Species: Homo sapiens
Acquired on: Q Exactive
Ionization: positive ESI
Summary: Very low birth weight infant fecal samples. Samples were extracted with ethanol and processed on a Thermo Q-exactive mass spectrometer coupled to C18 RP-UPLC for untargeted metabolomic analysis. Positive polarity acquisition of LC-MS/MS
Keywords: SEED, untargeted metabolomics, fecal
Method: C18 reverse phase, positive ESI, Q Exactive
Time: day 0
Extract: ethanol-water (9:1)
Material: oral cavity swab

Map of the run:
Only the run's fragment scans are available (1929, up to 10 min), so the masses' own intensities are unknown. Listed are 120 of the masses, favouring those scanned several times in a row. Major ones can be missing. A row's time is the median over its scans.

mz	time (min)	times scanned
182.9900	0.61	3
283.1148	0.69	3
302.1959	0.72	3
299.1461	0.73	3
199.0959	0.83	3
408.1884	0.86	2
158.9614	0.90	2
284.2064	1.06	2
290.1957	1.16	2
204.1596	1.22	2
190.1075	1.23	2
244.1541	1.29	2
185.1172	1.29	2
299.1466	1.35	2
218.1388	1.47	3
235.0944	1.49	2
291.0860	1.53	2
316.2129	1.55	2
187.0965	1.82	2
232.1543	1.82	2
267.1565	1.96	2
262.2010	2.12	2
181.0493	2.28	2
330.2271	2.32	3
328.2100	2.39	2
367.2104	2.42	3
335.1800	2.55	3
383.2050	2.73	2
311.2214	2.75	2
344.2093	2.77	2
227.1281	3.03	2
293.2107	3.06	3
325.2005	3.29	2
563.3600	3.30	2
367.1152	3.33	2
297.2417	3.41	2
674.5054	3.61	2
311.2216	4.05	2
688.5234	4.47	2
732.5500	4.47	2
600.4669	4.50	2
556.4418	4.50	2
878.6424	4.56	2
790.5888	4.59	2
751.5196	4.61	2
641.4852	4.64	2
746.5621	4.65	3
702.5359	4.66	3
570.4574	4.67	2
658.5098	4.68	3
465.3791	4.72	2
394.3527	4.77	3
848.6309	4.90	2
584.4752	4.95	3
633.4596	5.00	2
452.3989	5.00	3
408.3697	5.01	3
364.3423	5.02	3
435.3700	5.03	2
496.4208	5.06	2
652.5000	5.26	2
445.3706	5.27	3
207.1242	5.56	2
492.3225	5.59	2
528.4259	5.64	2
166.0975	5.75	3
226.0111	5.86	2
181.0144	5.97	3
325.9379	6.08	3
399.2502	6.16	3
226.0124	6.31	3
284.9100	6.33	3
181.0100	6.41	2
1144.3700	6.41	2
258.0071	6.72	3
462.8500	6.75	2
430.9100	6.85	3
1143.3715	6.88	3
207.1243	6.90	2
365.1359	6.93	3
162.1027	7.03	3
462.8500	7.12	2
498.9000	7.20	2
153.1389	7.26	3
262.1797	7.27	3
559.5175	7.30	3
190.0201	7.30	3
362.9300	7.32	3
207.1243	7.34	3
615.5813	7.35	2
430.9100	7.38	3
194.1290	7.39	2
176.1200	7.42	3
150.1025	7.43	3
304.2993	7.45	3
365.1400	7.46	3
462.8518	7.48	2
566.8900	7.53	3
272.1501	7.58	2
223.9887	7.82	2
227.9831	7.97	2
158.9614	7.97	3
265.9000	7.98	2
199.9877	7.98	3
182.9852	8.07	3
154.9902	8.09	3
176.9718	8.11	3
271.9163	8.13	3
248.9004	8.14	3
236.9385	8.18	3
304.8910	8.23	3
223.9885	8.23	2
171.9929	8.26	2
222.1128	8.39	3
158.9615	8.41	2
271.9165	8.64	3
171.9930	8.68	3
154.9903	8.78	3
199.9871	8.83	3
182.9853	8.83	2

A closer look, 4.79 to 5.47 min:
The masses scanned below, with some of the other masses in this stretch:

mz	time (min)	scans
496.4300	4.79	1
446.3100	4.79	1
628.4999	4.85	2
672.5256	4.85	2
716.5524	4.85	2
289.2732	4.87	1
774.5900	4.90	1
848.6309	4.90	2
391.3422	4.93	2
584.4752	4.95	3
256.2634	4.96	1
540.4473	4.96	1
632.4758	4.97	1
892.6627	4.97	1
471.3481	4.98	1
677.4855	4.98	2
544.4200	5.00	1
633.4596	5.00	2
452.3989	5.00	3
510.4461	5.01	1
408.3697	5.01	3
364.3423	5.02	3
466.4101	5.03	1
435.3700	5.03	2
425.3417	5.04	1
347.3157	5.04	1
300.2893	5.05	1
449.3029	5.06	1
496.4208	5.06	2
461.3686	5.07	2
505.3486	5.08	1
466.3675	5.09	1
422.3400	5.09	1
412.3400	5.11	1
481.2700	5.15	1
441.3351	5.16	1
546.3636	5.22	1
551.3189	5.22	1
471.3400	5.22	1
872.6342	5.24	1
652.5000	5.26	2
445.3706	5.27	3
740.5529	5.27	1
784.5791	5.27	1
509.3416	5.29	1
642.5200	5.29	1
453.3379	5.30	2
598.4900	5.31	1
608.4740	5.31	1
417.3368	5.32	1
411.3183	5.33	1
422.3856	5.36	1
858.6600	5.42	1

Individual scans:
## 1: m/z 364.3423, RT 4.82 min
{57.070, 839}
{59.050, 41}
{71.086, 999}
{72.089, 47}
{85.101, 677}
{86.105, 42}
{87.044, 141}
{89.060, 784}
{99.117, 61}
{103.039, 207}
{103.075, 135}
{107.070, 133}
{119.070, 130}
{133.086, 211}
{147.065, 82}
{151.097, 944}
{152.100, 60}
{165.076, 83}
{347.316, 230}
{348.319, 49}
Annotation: C20H46NO4+; most likely C20H42O4 as [M+NH4]+. No structure assigned. Confidence 0.99. Likely class: Organooxygen compounds.
Structure candidates for C20H42O4 [M+NH4]+, most likely first: 2-[2-(2-tetradecoxyethoxy)ethoxy]ethanol, CCCCCCCCCCCCCCOCCOCCOCCO: 0.44; none of these: 0.56
Peaks: 57.070: C4H9+; 59.050: C3H7O+; 71.086: C5H11+; 85.101: C6H13+; 87.044: C4H7O2+; 99.117: C7H15+; 103.039: C4H7O3+; 103.075: C5H11O2+; 107.070: C4H11O3+; 119.070: C5H11O3+; 151.097: C6H15O4+; 347.316: C20H43O4+ (NH3 lost)

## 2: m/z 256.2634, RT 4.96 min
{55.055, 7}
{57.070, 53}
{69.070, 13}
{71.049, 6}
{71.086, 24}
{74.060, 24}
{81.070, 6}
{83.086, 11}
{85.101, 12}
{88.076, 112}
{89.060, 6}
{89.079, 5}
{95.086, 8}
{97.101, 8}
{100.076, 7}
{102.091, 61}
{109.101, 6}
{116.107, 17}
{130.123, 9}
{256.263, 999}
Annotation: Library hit: Palmitamide; C16H33NO; [M+H]+; CCCCCCCCCCCCCCCC(N)=O. Shorthand FA 16:0 amide. Chain, branch and double-bond positions are not determined.
Peaks: 55.055: C4H7+; 57.070: C4H9+ (C12H25NO lost); 69.070: C5H9+ (C11H25NO lost); 71.049: C4H7O+ (C12H27N lost); 71.086: C5H11+ (C11H23NO lost); 74.060: C3H8NO+ (C13H26 lost); 81.070: C6H9+; 83.086: C6H11+ (C10H23NO lost); 85.101: C6H13+ (C10H21NO lost); 88.076: C4H10NO+ (C12H24 lost); 95.086: C7H11+; 97.101: C7H13+ (C9H21NO lost); 100.076: C5H10NO+ (C11H24 lost); 102.091: C5H12NO+ (C11H22 lost); 109.101: C8H13+; 116.107: C6H14NO+ (C10H20 lost); 130.123: C7H16NO+ (C9H18 lost); 256.263: C16H34NO+ precursor

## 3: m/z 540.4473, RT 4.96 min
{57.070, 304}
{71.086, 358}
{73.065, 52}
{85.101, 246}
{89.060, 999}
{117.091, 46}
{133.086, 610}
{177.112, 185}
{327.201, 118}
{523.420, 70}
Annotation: C28H62NO8+; most likely C28H58O8 as [M+NH4]+. No structure assigned. Confidence 0.99. Likely class: Organooxygen compounds.
Structure candidates for C28H58O8 [M+NH4]+, most likely first: CCCCCCCCCCCCCCOCCOCCOCCOCCOCCOCCOCCO: 0.48; none of these: 0.52
Peaks: 57.070: C4H9+; 71.086: C5H11+; 73.065: C4H9O+; 85.101: C6H13+; 117.091: C6H13O2+; 327.201: C14H31O8+; 523.420: C28H59O8+ (NH3 lost)

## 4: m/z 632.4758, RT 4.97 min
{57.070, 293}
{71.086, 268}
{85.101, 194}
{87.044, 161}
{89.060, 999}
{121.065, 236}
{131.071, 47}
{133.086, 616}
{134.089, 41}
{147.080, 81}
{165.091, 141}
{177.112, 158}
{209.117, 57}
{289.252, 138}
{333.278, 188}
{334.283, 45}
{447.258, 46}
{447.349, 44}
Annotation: Level 3: related to the [M+NH4]+ ion of Nonoxynol-9, CCCCCCCCCc1ccc(OCCOCCOCCOCCOCCOCCOCCOCCOCCO)cc1, with +CH2 -O (-1.9793 Da). 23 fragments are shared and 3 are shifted. Formula C34H62O9, [M+NH4]+. The formula is firmer than the structure.
Peaks: 57.070: C4H9+; 71.086: C5H11+; 85.101: C6H13+; 87.044: C4H7O2+; 121.065: C8H9O+; 131.071: C6H11O3+; 147.080: C10H11O+; 165.091: C10H13O2+; 209.117: C12H17O3+; 289.252: C20H33O+; 333.278: C22H37O2+

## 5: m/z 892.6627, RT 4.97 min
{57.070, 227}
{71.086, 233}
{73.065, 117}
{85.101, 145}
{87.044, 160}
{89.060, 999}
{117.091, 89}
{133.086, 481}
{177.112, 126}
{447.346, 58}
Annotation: C44H94NO16+; most likely C44H90O16 as [M+NH4]+. No structure assigned. Confidence 0.94. Likely class: Organooxygen compounds.
Peaks: 57.070: C4H9+; 71.086: C5H11+; 73.065: C4H9O+; 85.101: C6H13+; 87.044: C4H7O2+; 89.060: C4H9O2+; 117.091: C6H13O2+; 133.086: C6H13O3+; 177.112: C8H17O4+; 447.346: C28H47O4+

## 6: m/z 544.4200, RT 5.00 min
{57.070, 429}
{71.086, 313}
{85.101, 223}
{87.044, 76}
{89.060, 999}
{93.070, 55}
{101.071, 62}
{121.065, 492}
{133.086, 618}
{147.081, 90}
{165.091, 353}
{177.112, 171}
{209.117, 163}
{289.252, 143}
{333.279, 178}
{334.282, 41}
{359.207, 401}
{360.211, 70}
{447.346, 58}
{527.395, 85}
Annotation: C30H58NO7+; most likely C30H54O7 as [M+NH4]+. No structure assigned. Confidence 1.00. Likely class: Benzene and substituted derivatives.
Peaks: 57.070: C4H9+; 71.086: C5H11+; 85.101: C6H13+; 87.044: C4H7O2+; 93.070: C7H9+; 121.065: C8H9O+; 147.081: C10H11O+; 165.091: C10H13O2+; 209.117: C12H17O3+; 289.252: C20H33O+; 359.207: C18H31O7+ (C12H27N lost); 447.346: C28H47O4+; 527.395: C30H55O7+ (NH3 lost)

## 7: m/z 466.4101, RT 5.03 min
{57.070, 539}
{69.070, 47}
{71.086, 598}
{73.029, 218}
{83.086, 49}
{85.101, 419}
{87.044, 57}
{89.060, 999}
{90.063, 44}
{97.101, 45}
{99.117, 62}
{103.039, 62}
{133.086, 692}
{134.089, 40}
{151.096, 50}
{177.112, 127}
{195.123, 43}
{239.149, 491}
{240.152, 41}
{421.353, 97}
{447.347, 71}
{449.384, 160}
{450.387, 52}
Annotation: C25H56NO6+; most likely C25H52O6 as [M+NH4]+. No structure assigned. Confidence 0.91.
Structure candidates for C25H52O6 [M+NH4]+, most likely first: CCCCCCCCCCCCCCCOCCOCCOCCOCCOCCO: 0.43; none of these: 0.57
Peaks: 57.070: C4H9+; 69.070: C5H9+; 71.086: C5H11+; 73.029: C3H5O2+; 83.086: C6H11+; 85.101: C6H13+; 87.044: C4H7O2+; 97.101: C7H13+; 99.117: C7H15+; 103.039: C4H7O3+; 151.096: C6H15O4+; 195.123: C8H19O5+; 239.149: C10H23O6+; 421.353: C23H49O6+ (C2H7N lost); 449.384: C25H53O6+ (NH3 lost)

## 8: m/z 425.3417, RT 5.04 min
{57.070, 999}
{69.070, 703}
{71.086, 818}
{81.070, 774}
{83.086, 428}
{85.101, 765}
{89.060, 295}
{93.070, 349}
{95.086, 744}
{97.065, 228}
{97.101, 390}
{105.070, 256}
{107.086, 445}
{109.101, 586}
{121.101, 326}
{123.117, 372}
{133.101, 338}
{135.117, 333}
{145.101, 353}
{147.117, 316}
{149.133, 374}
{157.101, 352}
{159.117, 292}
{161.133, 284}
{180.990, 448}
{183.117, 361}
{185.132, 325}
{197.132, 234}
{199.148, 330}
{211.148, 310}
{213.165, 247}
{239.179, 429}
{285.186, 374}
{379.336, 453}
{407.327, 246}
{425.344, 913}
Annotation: The ion is C29H45O2+. Confidence 0.95.
Peaks: 57.070: C4H9+; 69.070: C5H9+; 71.086: C5H11+; 81.070: C6H9+; 83.086: C6H11+; 85.101: C6H13+; 93.070: C7H9+; 95.086: C7H11+; 97.065: C6H9O+; 97.101: C7H13+; 105.070: C8H9+; 107.086: C8H11+; 109.101: C8H13+; 121.101: C9H13+; 123.117: C9H15+; 133.101: C10H13+; 135.117: C10H15+; 145.101: C11H13+; 147.117: C11H15+; 149.133: C11H17+; 157.101: C12H13+; 159.117: C12H15+; 161.133: C12H17+; 183.117: C14H15+; 185.132: C14H17+; 197.132: C15H17+; 199.148: C15H19+; 211.148: C16H19+; 213.165: C16H21+; 239.179: C18H23+ (C11H22O2 lost); 285.186: C19H25O2+ (C10H20 lost); 379.336: C28H43+ (CH2O2 lost); 425.344: C29H45O2+ precursor

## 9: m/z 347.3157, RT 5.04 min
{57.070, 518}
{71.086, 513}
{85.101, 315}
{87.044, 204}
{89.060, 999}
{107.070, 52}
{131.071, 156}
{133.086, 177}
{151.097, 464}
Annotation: This mass peaks at the same time as that of scan 1, and the two masses fit one molecule, C20H42O4, as [M+NH4]+ there and [M+H]+ here. [M+H]+ of C20H42O4; probably 2-[2-(2-tetradecoxyethoxy)ethoxy]ethanol, CCCCCCCCCCCCCCOCCOCCOCCO or a near isomer. Confidence 0.70. Likely class: Organooxygen compounds.
Peaks: 57.070: C4H9+; 71.086: C5H11+; 85.101: C6H13+; 87.044: C4H7O2+; 107.070: C4H11O3+; 131.071: C6H11O3+; 151.097: C6H15O4+ (C14H28 lost)

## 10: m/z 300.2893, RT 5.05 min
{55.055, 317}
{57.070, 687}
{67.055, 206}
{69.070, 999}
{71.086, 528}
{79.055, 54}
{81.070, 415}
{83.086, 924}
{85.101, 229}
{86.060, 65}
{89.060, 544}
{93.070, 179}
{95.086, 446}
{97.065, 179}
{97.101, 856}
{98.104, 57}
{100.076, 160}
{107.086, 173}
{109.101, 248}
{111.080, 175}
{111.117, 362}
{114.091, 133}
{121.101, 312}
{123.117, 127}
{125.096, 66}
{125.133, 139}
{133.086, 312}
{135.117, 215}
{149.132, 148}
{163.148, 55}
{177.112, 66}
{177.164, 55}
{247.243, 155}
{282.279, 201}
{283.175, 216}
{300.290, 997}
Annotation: The ion is C18H38NO2+. Confidence 1.00. Likely class: Fatty Acyls.
Peaks: 55.055: C4H7+; 57.070: C4H9+; 67.055: C5H7+; 69.070: C5H9+; 71.086: C5H11+; 79.055: C6H7+; 81.070: C6H9+; 83.086: C6H11+; 85.101: C6H13+; 86.060: C4H8NO+; 93.070: C7H9+; 95.086: C7H11+; 97.065: C6H9O+; 97.101: C7H13+; 100.076: C5H10NO+; 107.086: C8H11+; 109.101: C8H13+; 111.080: C7H11O+; 111.117: C8H15+ (C10H23NO2 lost); 114.091: C6H12NO+ (C12H26O lost); 121.101: C9H13+; 123.117: C9H15+; 125.096: C8H13O+; 125.133: C9H17+ (C9H21NO2 lost); 135.117: C10H15+; 149.132: C11H17+; 163.148: C12H19+; 247.243: C18H31+ (2 H2O + NH3 lost); 282.279: C18H36NO+ (H2O lost); 300.290: C18H38NO2+ precursor

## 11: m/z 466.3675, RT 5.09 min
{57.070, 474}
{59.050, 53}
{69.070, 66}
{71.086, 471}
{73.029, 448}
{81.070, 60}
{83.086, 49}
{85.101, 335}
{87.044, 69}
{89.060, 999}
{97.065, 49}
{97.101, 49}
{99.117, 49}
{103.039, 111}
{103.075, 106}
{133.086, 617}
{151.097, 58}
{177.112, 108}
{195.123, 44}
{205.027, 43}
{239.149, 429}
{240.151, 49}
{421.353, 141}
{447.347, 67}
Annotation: The ion is C31H48NO2+. Another ion of the same compound would help confirm this. Confidence 0.90.
Peaks: 57.070: C4H9+; 59.050: C3H7O+; 69.070: C5H9+; 71.086: C5H11+; 73.029: C3H5O2+; 81.070: C6H9+; 83.086: C6H11+; 85.101: C6H13+; 87.044: C4H7O2+; 97.065: C6H9O+; 97.101: C7H13+; 99.117: C7H15+; 103.075: C5H11O2+

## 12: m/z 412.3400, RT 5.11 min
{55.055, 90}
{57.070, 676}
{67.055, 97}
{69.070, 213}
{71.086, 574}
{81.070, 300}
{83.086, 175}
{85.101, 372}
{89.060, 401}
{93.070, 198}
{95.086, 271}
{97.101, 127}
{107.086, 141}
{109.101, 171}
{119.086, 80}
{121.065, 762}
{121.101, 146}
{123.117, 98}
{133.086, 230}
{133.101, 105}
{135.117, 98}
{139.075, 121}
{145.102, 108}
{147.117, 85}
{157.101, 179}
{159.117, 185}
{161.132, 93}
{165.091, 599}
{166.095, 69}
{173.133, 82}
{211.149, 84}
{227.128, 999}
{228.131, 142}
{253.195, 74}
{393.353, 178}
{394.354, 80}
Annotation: C24H46NO4+; most likely C24H42O4 as [M+NH4]+. No structure assigned. Confidence 0.96.
Structure candidates for C24H42O4 [M+NH4]+, most likely first: 2-[2-(2-dodecoxyethoxy)ethoxy]ethoxybenzene, CCCCCCCCCCCCOCCOCCOCCOc1ccccc1: 0.16; none of these: 0.84
Peaks: 55.055: C4H7+; 57.070: C4H9+; 67.055: C5H7+; 69.070: C5H9+; 71.086: C5H11+; 81.070: C6H9+; 83.086: C6H11+; 85.101: C6H13+; 93.070: C7H9+; 95.086: C7H11+; 97.101: C7H13+; 107.086: C8H11+; 109.101: C8H13+; 119.086: C9H11+; 121.065: C8H9O+; 121.101: C9H13+; 123.117: C9H15+; 133.101: C10H13+; 135.117: C10H15+; 139.075: C8H11O2+; 145.102: C11H13+; 147.117: C11H15+; 157.101: C12H13+; 159.117: C12H15+; 161.132: C12H17+; 165.091: C10H13O2+; 173.133: C13H17+; 211.149: C16H19+; 227.128: C12H19O4+ (C12H27N lost)

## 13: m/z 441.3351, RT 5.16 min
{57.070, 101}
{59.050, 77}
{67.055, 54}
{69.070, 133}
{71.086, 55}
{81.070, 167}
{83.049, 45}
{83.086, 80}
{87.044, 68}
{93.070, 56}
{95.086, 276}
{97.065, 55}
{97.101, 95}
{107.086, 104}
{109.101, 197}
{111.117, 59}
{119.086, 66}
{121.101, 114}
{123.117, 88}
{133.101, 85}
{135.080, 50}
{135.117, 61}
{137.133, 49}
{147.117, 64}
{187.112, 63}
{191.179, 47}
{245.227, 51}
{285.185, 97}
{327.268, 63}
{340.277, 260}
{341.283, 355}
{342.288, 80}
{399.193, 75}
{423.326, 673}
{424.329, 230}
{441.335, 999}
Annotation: The ion is C29H45O3+. Confidence 1.00.
Peaks: 57.070: C4H9+; 59.050: C3H7O+; 67.055: C5H7+; 69.070: C5H9+; 71.086: C5H11+; 81.070: C6H9+; 83.049: C5H7O+; 83.086: C6H11+; 87.044: C4H7O2+; 93.070: C7H9+; 95.086: C7H11+; 97.065: C6H9O+; 97.101: C7H13+; 107.086: C8H11+; 109.101: C8H13+; 111.117: C8H15+; 119.086: C9H11+; 121.101: C9H13+; 123.117: C9H15+; 133.101: C10H13+; 135.080: C9H11O+; 135.117: C10H15+; 137.133: C10H17+; 147.117: C11H15+; 187.112: C13H15O+; 191.179: C14H23+; 245.227: C18H29+ (C11H16O3 lost); 285.185: C19H25O2+ (C10H20O lost); 327.268: C23H35O+ (C6H10O2 lost); 340.277: C24H36O+•; 341.283: C24H37O+ (C5H8O2 lost); 423.326: C29H43O2+ (H2O lost); 441.335: C29H45O3+ precursor

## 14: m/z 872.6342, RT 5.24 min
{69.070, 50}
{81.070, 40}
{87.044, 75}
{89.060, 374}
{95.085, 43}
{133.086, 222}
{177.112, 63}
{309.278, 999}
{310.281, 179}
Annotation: C44H90NO15+; most likely C44H86O15 as [M+NH4]+. No structure assigned. Confidence 0.91.
Structure candidates for C44H86O15 [M+NH4]+, most likely first: CCCCCCCCC=CCCCCCCCC(=O)OCCOCCOCCOCCOCCOCCOCCOCCOCCOCCOCCOCCOCCO (in silico): 0.20; none of these: 0.80
Peaks: 69.070: C5H9+; 81.070: C6H9+; 87.044: C4H7O2+; 89.060: C4H9O2+; 95.085: C7H11+; 133.086: C6H13O3+; 177.112: C8H17O4+; 309.278: C20H37O2+

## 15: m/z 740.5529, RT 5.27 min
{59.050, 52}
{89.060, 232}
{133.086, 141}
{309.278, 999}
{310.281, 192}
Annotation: C38H78NO12+; most likely C38H74O12 as [M+NH4]+. No structure assigned. Confidence 1.00. Likely class: Fatty Acyls.
Structure candidates for C38H74O12 [M+NH4]+, most likely first: CCCCCCCCC=CCCCCCCCC(=O)OCCOCCOCCOCCOCCOCCOCCOCCOCCOCCO (in silico): 0.22; none of these: 0.78
Peaks: 59.050: C3H7O+; 89.060: C4H9O2+; 133.086: C6H13O3+; 309.278: C20H37O2+

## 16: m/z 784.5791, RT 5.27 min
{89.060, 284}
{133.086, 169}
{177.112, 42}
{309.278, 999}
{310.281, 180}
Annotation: C40H82NO13+; most likely C40H78O13 as [M+NH4]+. No structure assigned. Confidence 0.98.
Structure candidates for C40H78O13 [M+NH4]+, most likely first: CCCCCCCCC=CCCCCCCCC(=O)OCCOCCOCCOCCOCCOCCOCCOCCOCCOCCOCCO (in silico): 0.20; none of these: 0.80
Peaks: 89.060: C4H9O2+; 133.086: C6H13O3+; 177.112: C8H17O4+; 309.278: C20H37O2+

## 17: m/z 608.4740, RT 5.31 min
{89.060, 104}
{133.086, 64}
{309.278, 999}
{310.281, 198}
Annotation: C32H66NO9+; most likely C32H62O9 as [M+NH4]+. No structure assigned. Confidence 1.00. Likely class: Fatty Acyls.
Structure candidates for C32H62O9 [M+NH4]+, most likely first: CCCCCCCCC=CCCCCCCCC(=O)OCCOCCOCCOCCOCCOCCOCCO (in silico): 0.17; none of these: 0.83
Peaks: 309.278: C20H37O2+

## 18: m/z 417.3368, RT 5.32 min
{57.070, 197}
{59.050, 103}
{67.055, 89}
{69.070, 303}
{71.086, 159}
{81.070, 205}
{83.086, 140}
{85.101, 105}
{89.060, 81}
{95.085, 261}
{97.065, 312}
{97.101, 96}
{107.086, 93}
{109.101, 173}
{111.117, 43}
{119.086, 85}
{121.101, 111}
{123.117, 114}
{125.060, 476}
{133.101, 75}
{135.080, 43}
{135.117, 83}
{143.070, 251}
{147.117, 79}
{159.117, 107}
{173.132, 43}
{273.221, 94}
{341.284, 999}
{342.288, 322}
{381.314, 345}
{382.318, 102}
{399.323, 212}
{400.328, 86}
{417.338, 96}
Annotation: The ion is C27H45O3+. Confidence 0.92.
Peaks: 57.070: C4H9+; 59.050: C3H7O+; 67.055: C5H7+; 69.070: C5H9+; 71.086: C5H11+; 81.070: C6H9+; 83.086: C6H11+; 85.101: C6H13+; 95.085: C7H11+; 97.065: C6H9O+; 97.101: C7H13+; 107.086: C8H11+; 109.101: C8H13+; 111.117: C8H15+; 119.086: C9H11+; 121.101: C9H13+; 123.117: C9H15+; 125.060: C7H9O2+; 133.101: C10H13+; 135.080: C9H11O+; 135.117: C10H15+; 143.070: C7H11O3+; 147.117: C11H15+; 159.117: C12H15+; 173.132: C13H17+; 273.221: C19H29O+ (C8H16O2 lost); 341.284: C24H37O+ (C3H8O2 lost); 381.314: C27H41O+ (2 H2O lost); 417.338: C27H45O3+ precursor

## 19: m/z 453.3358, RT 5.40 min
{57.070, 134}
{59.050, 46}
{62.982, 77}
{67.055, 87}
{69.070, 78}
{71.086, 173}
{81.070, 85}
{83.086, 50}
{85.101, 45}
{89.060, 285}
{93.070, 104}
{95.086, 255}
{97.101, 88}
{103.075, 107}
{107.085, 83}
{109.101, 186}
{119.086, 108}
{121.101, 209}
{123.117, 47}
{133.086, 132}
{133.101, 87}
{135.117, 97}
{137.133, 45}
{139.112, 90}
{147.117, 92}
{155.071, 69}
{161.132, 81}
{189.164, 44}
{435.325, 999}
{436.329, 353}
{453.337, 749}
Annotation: The ion is C30H45O3+. Confidence 1.00.
Peaks: 57.070: C4H9+; 59.050: C3H7O+; 67.055: C5H7+; 69.070: C5H9+; 71.086: C5H11+; 81.070: C6H9+; 83.086: C6H11+; 85.101: C6H13+; 93.070: C7H9+; 95.086: C7H11+; 97.101: C7H13+; 103.075: C5H11O2+; 107.085: C8H11+; 109.101: C8H13+; 119.086: C9H11+; 121.101: C9H13+; 123.117: C9H15+; 133.101: C10H13+; 135.117: C10H15+; 137.133: C10H17+; 139.112: C9H15O+; 147.117: C11H15+; 155.071: C8H11O3+; 161.132: C12H17+; 189.164: C14H21+; 435.325: C30H43O2+ (H2O lost); 453.337: C30H45O3+ precursor

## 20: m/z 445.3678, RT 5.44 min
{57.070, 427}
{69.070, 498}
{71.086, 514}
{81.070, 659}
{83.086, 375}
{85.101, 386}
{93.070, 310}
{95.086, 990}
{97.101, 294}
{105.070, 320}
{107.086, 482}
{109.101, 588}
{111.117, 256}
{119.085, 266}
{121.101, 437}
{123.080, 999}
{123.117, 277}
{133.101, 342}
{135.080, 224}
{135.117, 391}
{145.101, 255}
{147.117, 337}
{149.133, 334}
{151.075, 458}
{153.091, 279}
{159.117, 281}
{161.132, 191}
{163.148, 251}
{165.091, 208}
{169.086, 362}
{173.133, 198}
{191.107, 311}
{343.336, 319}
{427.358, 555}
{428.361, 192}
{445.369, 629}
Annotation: The ion is C29H49O3+. Confidence 1.00.
Peaks: 57.070: C4H9+; 69.070: C5H9+; 71.086: C5H11+; 81.070: C6H9+; 83.086: C6H11+; 85.101: C6H13+; 93.070: C7H9+; 95.086: C7H11+; 97.101: C7H13+; 105.070: C8H9+; 107.086: C8H11+; 109.101: C8H13+; 111.117: C8H15+; 119.085: C9H11+; 121.101: C9H13+; 123.080: C8H11O+; 123.117: C9H15+; 133.101: C10H13+; 135.080: C9H11O+; 135.117: C10H15+; 145.101: C11H13+; 147.117: C11H15+; 149.133: C11H17+; 151.075: C9H11O2+; 153.091: C9H13O2+; 159.117: C12H15+; 161.132: C12H17+; 163.148: C12H19+; 165.091: C10H13O2+; 169.086: C9H13O3+; 173.133: C13H17+; 191.107: C12H15O2+; 343.336: C25H43+ (C4H6O3 lost); 427.358: C29H47O2+ (H2O lost); 445.369: C29H49O3+ precursor

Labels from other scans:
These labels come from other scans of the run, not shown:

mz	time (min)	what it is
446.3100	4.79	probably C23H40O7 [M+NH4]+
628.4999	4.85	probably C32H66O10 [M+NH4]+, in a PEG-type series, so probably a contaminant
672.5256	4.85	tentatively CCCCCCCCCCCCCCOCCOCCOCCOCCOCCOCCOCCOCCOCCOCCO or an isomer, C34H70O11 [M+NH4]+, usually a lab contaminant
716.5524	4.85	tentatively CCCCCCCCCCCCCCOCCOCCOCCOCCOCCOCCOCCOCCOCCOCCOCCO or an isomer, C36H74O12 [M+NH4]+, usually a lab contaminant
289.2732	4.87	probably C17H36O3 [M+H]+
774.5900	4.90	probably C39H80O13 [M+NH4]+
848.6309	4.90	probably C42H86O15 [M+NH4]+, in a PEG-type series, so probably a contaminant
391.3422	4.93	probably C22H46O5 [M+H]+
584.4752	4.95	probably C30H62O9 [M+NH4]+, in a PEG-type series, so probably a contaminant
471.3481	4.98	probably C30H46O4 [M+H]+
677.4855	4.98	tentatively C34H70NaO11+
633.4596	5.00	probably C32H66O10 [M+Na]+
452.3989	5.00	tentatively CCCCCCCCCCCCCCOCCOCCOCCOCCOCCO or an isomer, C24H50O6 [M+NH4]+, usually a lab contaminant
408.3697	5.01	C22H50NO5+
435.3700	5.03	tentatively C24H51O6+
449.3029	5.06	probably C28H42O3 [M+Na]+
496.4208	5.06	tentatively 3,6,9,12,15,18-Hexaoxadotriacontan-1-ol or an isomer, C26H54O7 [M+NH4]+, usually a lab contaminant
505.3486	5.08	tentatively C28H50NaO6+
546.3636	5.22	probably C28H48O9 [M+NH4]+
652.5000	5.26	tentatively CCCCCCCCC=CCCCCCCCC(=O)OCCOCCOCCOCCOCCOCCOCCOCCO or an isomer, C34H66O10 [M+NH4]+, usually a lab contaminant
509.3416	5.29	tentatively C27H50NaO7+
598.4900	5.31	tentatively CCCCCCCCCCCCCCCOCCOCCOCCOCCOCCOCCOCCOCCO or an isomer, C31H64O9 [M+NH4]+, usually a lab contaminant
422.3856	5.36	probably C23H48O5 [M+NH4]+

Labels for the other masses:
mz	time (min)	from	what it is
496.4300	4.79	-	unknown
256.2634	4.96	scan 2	putatively Palmitamide or an isomer, C16H33NO [M+H]+, usually a lab contaminant
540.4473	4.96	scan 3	probably C28H58O8 [M+NH4]+, in a PEG-type series, so probably a contaminant
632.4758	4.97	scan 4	probably C34H62O9 [M+NH4]+, in a PEG-type series, so probably a contaminant
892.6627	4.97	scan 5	probably C44H90O16 [M+NH4]+
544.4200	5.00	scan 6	probably C30H54O7 [M+NH4]+, in a PEG-type series, so probably a contaminant
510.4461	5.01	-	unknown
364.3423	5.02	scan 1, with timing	probably [M+NH4]+ of the molecule that gives 347.3157 (likely 2-[2-(2-tetradecoxyethoxy)ethoxy]ethanol or an isomer), usually a lab contaminant
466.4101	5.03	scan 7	probably C25H52O6 [M+NH4]+
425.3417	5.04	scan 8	C29H45O2+
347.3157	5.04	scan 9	likely 2-[2-(2-tetradecoxyethoxy)ethoxy]ethanol or an isomer, C20H42O4 [M+H]+, usually a lab contaminant
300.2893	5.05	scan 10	C18H38NO2+
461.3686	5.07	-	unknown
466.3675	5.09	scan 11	probably C31H48NO2+
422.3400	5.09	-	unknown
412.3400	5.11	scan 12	probably C24H42O4 [M+NH4]+
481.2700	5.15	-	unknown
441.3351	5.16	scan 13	C29H45O3+
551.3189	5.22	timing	probably [M+Na]+ of the molecule that gives 546.3636 (C28H48O9)
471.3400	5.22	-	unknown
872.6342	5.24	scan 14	probably C44H86O15 [M+NH4]+, in a PEG-type series, so probably a contaminant
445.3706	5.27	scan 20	C29H49O3+
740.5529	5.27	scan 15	probably C38H74O12 [M+NH4]+, in a PEG-type series, so probably a contaminant
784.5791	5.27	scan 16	probably C40H78O13 [M+NH4]+, in a PEG-type series, so probably a contaminant
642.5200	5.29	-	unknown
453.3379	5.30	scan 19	C30H45O3+
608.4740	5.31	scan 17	probably C32H62O9 [M+NH4]+, in a PEG-type series, so probably a contaminant
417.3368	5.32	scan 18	C27H45O3+
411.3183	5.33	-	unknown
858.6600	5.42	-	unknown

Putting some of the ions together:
- At 5.04 min, 2 masses probably come from one molecule, likely 2-[2-(2-tetradecoxyethoxy)ethoxy]ethanol or an isomer (C20H42O4), usually a lab contaminant: 347.3157 [M+H]+ and 364.3423 [M+NH4]+.
- At 5.22 min, 2 masses probably come from one molecule, C28H48O9: 546.3636 [M+NH4]+ and 551.3189 [M+Na]+.